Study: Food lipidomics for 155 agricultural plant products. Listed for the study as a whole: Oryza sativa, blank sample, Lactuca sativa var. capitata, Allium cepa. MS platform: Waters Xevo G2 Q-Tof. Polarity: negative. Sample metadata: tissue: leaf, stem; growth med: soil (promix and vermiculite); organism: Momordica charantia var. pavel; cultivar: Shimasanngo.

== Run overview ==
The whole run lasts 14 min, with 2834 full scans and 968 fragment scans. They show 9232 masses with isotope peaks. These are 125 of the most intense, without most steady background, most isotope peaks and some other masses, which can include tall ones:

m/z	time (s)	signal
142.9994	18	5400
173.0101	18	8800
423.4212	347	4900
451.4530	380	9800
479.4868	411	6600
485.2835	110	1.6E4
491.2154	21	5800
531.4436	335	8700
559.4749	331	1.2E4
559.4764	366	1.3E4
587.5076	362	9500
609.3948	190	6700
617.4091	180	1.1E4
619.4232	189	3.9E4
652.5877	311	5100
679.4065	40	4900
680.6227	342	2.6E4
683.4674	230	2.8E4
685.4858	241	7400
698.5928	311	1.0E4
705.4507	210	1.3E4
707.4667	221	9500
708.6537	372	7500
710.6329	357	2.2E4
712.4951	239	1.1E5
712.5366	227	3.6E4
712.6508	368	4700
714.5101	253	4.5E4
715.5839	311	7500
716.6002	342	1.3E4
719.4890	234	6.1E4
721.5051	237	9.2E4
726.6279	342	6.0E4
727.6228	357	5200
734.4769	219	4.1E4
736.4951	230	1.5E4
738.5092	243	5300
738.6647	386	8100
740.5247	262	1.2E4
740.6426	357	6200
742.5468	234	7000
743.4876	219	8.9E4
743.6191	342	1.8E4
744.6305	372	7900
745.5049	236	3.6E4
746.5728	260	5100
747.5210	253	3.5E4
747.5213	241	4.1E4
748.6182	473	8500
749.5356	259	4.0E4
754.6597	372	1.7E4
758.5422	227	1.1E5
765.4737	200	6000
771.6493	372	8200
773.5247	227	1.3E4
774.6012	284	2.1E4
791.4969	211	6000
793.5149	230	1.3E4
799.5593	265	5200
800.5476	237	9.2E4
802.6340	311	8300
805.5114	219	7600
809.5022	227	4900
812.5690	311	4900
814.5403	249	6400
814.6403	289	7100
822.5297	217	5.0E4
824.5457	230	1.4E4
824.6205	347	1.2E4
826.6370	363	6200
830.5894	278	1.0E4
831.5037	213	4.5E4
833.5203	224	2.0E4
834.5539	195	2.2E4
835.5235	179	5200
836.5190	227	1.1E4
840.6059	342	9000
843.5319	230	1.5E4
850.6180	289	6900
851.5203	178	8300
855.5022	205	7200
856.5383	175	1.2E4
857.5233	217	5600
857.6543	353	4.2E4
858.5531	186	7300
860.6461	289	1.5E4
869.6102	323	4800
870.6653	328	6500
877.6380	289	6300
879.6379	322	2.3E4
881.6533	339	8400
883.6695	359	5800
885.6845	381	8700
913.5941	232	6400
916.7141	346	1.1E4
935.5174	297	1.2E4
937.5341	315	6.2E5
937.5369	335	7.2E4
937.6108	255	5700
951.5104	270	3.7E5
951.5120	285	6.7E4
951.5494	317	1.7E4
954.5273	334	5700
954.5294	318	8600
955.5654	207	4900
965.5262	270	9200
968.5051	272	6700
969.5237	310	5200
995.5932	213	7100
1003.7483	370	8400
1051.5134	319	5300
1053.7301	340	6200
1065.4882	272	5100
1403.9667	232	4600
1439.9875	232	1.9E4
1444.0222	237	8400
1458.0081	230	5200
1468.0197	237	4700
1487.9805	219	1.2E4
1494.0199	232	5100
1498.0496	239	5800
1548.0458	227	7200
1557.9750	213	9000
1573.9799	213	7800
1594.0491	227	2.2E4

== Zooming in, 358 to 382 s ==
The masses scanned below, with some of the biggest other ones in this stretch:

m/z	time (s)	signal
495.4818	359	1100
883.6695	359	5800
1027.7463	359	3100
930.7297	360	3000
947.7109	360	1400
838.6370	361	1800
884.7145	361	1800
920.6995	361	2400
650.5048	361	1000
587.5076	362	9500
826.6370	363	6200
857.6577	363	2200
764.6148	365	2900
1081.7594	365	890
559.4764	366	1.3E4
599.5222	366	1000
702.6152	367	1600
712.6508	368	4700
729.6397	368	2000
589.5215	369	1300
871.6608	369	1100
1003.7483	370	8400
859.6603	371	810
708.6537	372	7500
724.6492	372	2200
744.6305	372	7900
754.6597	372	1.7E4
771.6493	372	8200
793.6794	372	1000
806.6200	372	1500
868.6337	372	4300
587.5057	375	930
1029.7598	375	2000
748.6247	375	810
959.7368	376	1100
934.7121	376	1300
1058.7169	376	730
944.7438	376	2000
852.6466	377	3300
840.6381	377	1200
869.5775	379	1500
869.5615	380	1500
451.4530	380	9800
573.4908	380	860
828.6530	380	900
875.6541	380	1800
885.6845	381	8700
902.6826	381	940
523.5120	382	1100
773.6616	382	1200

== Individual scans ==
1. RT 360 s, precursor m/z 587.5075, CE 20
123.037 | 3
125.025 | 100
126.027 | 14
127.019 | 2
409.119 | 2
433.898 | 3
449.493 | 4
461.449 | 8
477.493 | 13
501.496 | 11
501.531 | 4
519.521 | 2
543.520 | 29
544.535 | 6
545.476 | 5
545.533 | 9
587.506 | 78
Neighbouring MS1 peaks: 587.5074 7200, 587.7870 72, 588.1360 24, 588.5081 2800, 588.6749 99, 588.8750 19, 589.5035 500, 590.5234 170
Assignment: C38H67O4-; most likely C38H68O4 as [M-H]-. No structure assigned. This scan alone may not settle the call. Estimated probability 0.82.
Peak formulas, by exact mass:
m/z 587.506 C38H67O4- precursor
m/z 543.520 C37H67O2- loss of CO2
m/z 125.025 C6H5O3-

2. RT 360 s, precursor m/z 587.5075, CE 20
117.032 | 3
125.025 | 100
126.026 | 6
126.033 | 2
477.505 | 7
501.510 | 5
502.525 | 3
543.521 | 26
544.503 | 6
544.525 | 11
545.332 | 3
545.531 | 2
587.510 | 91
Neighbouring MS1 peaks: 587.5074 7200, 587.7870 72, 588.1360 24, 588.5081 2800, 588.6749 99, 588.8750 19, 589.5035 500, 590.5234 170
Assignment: C38H67O4-; most likely C38H68O4 as [M-H]-. No structure assigned. This scan alone may not settle the call. Estimated probability 0.82.
Peak formulas, by exact mass:
m/z 587.510 C38H67O4- precursor
m/z 125.025 C6H5O3-

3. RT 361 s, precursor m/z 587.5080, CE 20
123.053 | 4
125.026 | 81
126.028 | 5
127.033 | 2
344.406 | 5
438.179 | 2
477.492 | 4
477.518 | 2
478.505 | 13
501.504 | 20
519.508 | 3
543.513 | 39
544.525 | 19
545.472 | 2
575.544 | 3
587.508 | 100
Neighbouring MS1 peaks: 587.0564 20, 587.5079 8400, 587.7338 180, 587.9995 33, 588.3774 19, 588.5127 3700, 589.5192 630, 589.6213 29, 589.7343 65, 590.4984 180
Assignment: The ion is C38H67O4-. This scan alone may not settle the call.

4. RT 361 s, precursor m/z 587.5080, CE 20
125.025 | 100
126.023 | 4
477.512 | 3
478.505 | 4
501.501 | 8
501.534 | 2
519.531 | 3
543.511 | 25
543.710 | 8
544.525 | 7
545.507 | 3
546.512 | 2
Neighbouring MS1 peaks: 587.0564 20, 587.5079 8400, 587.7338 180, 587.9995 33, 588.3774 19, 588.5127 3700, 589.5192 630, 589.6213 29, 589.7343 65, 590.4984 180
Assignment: C38H67O4-; most likely C38H68O4 as [M-H]-. No structure assigned. This scan alone may not settle the call. Estimated probability 0.82.
Peak formulas, by exact mass:
m/z 543.511 C37H67O2- loss of CO2
m/z 501.501 C35H65O- loss of C3H2O3
m/z 125.025 C6H5O3-

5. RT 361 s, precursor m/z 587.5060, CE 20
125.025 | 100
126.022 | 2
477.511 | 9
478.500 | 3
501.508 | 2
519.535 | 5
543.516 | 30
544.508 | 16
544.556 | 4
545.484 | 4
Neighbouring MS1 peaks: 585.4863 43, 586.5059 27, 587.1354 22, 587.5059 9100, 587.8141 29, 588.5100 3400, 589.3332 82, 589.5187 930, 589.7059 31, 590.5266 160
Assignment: C38H67O4-; most likely C38H68O4 as [M-H]-. No structure assigned. This scan alone may not settle the call. Estimated probability 0.85.
Peak formulas, by exact mass:
m/z 543.516 C37H67O2- loss of CO2
m/z 125.025 C6H5O3-

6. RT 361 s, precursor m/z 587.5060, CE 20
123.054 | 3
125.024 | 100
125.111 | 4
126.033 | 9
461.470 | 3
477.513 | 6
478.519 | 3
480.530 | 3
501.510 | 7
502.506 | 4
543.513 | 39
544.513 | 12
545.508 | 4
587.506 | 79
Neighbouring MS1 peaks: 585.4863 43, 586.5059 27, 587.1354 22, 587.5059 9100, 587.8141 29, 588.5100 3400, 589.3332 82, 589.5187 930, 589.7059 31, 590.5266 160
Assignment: C38H67O4-; most likely C38H68O4 as [M-H]-. No structure assigned. This scan alone may not settle the call. Estimated probability 0.85.
Peak formulas, by exact mass:
m/z 587.506 C38H67O4- precursor
m/z 543.513 C37H67O2- loss of CO2
m/z 125.024 C6H5O3-

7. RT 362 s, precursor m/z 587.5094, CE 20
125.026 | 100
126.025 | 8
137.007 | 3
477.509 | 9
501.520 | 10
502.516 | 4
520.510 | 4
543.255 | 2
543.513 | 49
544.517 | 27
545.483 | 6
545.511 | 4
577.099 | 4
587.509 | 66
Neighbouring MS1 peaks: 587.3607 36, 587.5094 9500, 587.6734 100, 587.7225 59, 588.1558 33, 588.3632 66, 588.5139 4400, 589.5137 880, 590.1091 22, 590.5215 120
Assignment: C38H67O4-; most likely C38H68O4 as [M-H]-. No structure assigned. This scan alone may not settle the call. Estimated probability 0.85.
Peak formulas, by exact mass:
m/z 587.509 C38H67O4- precursor
m/z 543.513 C37H67O2- loss of CO2
m/z 125.026 C6H5O3-

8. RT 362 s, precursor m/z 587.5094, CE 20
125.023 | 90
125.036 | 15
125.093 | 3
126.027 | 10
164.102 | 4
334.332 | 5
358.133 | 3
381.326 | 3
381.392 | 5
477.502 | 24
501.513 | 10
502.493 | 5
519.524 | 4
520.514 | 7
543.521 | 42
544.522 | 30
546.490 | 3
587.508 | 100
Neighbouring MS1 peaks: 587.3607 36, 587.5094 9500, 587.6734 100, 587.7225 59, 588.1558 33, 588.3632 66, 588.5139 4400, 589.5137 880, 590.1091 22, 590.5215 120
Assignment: The ion is C38H67O4-. This scan alone may not settle the call.

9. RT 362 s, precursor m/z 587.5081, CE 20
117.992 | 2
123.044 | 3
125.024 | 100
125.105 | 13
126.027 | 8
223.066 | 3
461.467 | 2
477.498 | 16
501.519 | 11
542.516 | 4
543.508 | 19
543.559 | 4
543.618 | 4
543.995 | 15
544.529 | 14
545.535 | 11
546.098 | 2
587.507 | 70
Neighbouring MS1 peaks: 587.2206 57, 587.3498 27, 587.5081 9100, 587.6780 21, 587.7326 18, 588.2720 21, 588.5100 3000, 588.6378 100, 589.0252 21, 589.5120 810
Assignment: C38H67O4-; most likely C38H68O4 as [M-H]-. No structure assigned. This scan alone may not settle the call. Estimated probability 0.92.
Peak formulas, by exact mass:
m/z 587.507 C38H67O4- precursor
m/z 125.024 C6H5O3-

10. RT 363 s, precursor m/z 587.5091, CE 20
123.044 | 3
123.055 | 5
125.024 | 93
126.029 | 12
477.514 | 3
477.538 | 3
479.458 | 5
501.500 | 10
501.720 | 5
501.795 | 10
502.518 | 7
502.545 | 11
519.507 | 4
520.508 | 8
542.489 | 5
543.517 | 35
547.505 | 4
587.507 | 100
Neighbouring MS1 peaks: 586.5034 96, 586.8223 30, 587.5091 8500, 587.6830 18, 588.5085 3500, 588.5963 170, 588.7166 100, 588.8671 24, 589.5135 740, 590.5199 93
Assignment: C38H67O4-; most likely C38H68O4 as [M-H]-. No structure assigned. This scan alone may not settle the call. Estimated probability 0.85.
Peak formulas, by exact mass:
m/z 587.507 C38H67O4- precursor
m/z 543.517 C37H67O2- loss of CO2
m/z 501.500 C35H65O- loss of C3H2O3
m/z 479.458 C35H59-
m/z 125.024 C6H5O3-

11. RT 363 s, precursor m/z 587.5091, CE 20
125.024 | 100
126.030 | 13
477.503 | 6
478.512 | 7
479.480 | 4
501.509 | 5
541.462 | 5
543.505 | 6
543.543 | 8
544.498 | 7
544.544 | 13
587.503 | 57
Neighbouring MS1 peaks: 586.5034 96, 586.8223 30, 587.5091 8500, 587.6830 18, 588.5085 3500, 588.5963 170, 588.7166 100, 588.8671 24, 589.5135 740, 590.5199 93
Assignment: C38H67O4-; most likely C38H68O4 as [M-H]-. No structure assigned. This scan alone may not settle the call. Estimated probability 0.92.
Peak formulas, by exact mass:
m/z 587.503 C38H67O4- precursor
m/z 541.462 C36H61O3- loss of C2H6O
m/z 501.509 C35H65O- loss of C3H2O3
m/z 479.480 C32H63O2-
m/z 125.024 C6H5O3-

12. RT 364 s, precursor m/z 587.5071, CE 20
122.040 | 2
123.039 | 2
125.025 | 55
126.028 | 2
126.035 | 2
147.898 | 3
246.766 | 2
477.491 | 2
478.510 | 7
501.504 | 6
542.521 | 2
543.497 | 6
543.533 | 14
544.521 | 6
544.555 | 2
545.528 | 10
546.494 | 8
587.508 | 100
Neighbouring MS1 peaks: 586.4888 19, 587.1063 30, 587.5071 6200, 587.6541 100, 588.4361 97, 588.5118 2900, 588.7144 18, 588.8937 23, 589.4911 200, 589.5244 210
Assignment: C38H67O4-; most likely C38H68O4 as [M-H]-. No structure assigned. This scan alone may not settle the call. Estimated probability 0.85.
Peak formulas, by exact mass:
m/z 587.508 C38H67O4- precursor
m/z 501.504 C35H65O- loss of C3H2O3
m/z 125.025 C6H5O3-

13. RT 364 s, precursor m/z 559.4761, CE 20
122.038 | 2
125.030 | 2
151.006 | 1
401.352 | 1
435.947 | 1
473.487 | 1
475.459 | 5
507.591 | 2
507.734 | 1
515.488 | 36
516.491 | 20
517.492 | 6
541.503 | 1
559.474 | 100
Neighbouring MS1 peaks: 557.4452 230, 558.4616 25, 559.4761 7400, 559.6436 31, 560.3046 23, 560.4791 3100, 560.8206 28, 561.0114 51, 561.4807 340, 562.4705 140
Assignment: C36H63O4-; most likely C36H64O4 as [M-H]-. No structure assigned. This scan alone may not settle the call. Estimated probability 0.91.
Chance of each structure for C36H64O4 [M-H]-:
CCCCCCCCCCCCCCCCCCCCCCCCCCCCCC(=O)c1c(O)cc(O)cc1O (in silico): 0.13
other: 0.87
Peak formulas, by exact mass:
m/z 559.474 C36H63O4- precursor
m/z 515.488 C35H63O2- loss of CO2

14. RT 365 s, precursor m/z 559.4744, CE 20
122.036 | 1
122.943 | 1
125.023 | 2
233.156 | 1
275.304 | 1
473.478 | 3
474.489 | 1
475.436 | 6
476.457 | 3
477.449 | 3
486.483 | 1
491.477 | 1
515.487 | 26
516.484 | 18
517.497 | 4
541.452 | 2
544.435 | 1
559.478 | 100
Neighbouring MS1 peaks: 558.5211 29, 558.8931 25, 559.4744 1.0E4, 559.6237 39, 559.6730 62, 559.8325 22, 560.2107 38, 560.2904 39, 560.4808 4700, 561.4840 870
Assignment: Best ion formula, uncertain: C36H63O4-. This scan alone may not settle the call. Estimated probability 0.70.
Peak formulas, by exact mass:
m/z 559.478 C36H63O4- precursor
m/z 515.487 C35H63O2- loss of CO2
m/z 477.449 C35H57-

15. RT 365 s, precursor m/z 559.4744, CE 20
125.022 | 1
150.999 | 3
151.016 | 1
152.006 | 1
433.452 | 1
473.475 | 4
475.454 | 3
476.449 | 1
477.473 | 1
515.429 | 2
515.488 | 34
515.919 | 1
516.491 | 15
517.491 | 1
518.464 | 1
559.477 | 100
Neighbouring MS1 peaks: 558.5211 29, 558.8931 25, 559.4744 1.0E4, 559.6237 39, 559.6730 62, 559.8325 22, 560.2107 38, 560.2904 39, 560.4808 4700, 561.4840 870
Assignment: Best ion formula, uncertain: C36H63O4-. This scan alone may not settle the call. Estimated probability 0.70.
Peak formulas, by exact mass:
m/z 559.477 C36H63O4- precursor
m/z 515.488 C35H63O2- loss of CO2
m/z 475.454 C32H59O2- loss of C4H4O2
m/z 473.475 C33H61O- loss of C3H2O3

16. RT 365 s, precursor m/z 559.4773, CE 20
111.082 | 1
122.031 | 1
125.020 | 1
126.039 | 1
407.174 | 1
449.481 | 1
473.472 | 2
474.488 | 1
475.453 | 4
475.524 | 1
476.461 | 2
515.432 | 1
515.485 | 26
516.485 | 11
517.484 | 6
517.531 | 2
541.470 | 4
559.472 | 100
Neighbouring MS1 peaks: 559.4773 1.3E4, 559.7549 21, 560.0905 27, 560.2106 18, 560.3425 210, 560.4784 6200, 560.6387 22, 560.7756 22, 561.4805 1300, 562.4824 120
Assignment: Best ion formula, uncertain: C36H63O4-. This scan alone may not settle the call. Estimated probability 0.70.
Peak formulas, by exact mass:
m/z 559.472 C36H63O4- precursor
m/z 515.485 C35H63O2- loss of CO2
m/z 475.453 C32H59O2- loss of C4H4O2
m/z 473.472 C33H61O- loss of C3H2O3

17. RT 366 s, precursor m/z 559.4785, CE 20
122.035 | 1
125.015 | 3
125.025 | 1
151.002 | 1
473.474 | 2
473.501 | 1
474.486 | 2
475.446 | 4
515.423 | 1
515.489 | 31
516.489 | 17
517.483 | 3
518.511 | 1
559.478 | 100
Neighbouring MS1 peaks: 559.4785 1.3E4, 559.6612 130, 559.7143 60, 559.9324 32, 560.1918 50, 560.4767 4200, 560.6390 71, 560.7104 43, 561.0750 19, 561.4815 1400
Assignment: Best ion formula, uncertain: C36H63O4-. This scan alone may not settle the call.

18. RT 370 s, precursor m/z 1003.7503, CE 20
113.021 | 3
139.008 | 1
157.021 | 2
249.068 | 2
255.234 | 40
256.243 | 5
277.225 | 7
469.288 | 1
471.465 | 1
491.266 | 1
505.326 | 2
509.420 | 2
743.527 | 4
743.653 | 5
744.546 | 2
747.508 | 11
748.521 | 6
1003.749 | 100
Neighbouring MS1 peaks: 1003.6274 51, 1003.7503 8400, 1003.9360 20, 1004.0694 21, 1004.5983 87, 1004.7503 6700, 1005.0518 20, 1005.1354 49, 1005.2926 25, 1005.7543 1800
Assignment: Best ion formula, uncertain: C59H103O12-. This scan alone may not settle the call. Estimated probability 0.78.
Peak formulas, by exact mass:
m/z 1003.749 C59H103O12- precursor
m/z 747.508 C43H71O10-
m/z 743.653 C48H87O5-
m/z 743.527 C41H75O11-
m/z 255.234 C16H31O2-

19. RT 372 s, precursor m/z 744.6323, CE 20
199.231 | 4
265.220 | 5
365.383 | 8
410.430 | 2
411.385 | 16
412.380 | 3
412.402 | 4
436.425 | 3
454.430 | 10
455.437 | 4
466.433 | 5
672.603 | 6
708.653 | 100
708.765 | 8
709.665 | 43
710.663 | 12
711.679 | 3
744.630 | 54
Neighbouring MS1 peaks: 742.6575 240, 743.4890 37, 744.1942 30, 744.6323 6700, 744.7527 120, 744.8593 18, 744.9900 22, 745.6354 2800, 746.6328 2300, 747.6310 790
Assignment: A weak lead: Cer 44:1;O4, C44H87NO5, [M+Cl]-. Another ion of the same compound would help confirm this. Estimated probability 0.53.
Peak formulas, by exact mass:
m/z 744.630 C44H87ClNO5- precursor
m/z 708.653 C44H86NO5- loss of HCl
m/z 672.603 C41H83ClNO3- loss of C3H4O2
m/z 455.437 C30H60Cl-
m/z 411.385 C26H51O3-

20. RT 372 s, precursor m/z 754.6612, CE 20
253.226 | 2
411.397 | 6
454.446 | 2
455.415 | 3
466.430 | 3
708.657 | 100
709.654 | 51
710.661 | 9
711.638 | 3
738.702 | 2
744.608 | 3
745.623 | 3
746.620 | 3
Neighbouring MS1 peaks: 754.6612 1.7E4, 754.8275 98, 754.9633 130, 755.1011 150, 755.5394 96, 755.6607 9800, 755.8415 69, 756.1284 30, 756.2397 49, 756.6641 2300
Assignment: Appears at about the same time as scan 19, and the two masses fit one molecule, C44H87NO5, as [M+Cl]- there and [M+HCOO]- here. The ion is then C45H88NO7-.
Peak formulas, by exact mass:
m/z 708.657 C44H86NO5- loss of CH2O2
m/z 411.397 C30H51-

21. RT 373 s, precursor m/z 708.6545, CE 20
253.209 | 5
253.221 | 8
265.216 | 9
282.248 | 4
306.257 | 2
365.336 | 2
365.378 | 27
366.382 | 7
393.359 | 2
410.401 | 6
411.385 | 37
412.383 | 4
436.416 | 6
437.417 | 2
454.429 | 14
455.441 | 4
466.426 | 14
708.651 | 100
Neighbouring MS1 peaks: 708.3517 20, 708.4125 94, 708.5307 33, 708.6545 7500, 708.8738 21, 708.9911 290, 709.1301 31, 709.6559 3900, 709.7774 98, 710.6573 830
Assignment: Appears at about the same time as scan 19, and the two masses fit one molecule, C44H87NO5, as [M+Cl]- there and [M-H]- here. A weak lead: Cer 44:1;O4, C44H87NO5, [M-H]-. Estimated probability 0.56.
Peak formulas, by exact mass:
m/z 708.651 C44H86NO5- precursor
m/z 466.426 C29H56NO3-
m/z 454.429 C28H56NO3-
m/z 436.416 C28H54NO2-
m/z 412.383 C25H50NO3-
m/z 411.385 C26H51O3-
m/z 410.401 C26H52NO2-
m/z 365.378 C25H49O-
m/z 265.216 C17H29O2-

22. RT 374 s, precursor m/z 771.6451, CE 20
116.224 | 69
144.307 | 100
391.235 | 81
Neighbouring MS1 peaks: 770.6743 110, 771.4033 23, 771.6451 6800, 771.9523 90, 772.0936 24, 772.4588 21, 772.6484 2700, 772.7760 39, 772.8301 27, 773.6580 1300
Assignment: Elutes with scan 19, and the two masses fit one molecule, C44H87NO5, as [M+Cl]- there and [M+NO3]- here. Going by this scan only: Best ion formula, uncertain: C49H87O6-. This scan alone may not settle the call. Much of the strong signal is not assigned to this ion.

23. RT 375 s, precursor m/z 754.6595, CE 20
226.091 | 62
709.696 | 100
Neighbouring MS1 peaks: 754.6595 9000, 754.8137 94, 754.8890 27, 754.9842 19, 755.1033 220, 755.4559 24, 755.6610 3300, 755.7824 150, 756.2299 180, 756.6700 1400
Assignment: Appears at about the same time as scan 19, and together they fit one molecule, C44H87NO5, as [M+Cl]- there and [M+HCOO]- here. The ion is then C45H88NO7-.

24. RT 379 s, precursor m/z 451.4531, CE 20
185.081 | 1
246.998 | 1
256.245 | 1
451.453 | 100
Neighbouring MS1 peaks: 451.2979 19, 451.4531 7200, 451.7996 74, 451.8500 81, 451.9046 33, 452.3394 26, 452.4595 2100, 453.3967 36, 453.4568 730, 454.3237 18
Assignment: The ion is C30H59O2-. This scan alone may not settle the call.

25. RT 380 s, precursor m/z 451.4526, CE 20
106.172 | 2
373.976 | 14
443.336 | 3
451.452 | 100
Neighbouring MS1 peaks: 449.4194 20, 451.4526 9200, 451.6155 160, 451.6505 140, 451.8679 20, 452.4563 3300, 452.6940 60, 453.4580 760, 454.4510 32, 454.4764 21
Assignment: Best ion formula, uncertain: C30H59O2-. This scan alone may not settle the call.

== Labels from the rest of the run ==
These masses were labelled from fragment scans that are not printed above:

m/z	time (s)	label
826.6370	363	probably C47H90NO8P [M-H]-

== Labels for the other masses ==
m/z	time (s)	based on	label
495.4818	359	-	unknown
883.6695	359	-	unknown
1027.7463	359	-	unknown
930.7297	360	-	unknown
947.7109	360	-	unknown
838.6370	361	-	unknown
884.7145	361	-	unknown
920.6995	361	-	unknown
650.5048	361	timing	probably [M+NO3]- of the molecule that gives 587.5076 (C38H68O4)
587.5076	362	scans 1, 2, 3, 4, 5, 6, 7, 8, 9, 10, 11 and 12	probably C38H68O4 [M-H]-
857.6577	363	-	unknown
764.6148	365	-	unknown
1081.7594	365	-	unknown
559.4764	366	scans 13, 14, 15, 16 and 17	probably C36H64O4 [M-H]-
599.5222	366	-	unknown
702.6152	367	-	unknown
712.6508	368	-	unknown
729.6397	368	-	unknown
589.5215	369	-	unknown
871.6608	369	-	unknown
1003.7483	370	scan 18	tentatively C59H103O12-
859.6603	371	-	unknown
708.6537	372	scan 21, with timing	probably [M-H]- of the molecule that gives 744.6305 (tentatively Cer 44:1;O4)
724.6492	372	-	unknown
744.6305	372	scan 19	tentatively Cer 44:1;O4, C44H87NO5 [M+Cl]-
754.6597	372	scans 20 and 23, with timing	probably [M+HCOO]- of the molecule that gives 744.6305 (tentatively Cer 44:1;O4)
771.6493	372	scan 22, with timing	tentatively C49H87O6- (the spectrum may be mixed), though it may just be [M+NO3]- of the molecule that gives 744.6305 (tentatively Cer 44:1;O4)
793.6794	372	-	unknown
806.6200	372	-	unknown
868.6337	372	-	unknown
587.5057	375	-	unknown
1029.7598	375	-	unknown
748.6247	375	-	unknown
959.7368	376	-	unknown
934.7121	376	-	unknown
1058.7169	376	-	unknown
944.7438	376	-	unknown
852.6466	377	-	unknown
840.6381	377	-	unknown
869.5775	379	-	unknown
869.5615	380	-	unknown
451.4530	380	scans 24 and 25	probably C30H59O2-
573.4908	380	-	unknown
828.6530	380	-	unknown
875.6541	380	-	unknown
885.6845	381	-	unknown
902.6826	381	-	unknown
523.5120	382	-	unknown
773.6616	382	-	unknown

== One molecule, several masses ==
- At 362 s, 2 masses probably come from one molecule, C38H68O4: 587.5076 [M-H]- and 650.5048 [M+NO3]-.
- At 372 s, 3 masses probably come from one molecule, tentatively Cer 44:1;O4 (C44H87NO5): 744.6305 [M+Cl]-, 708.6537 [M-H]- and 754.6597 [M+HCOO]-.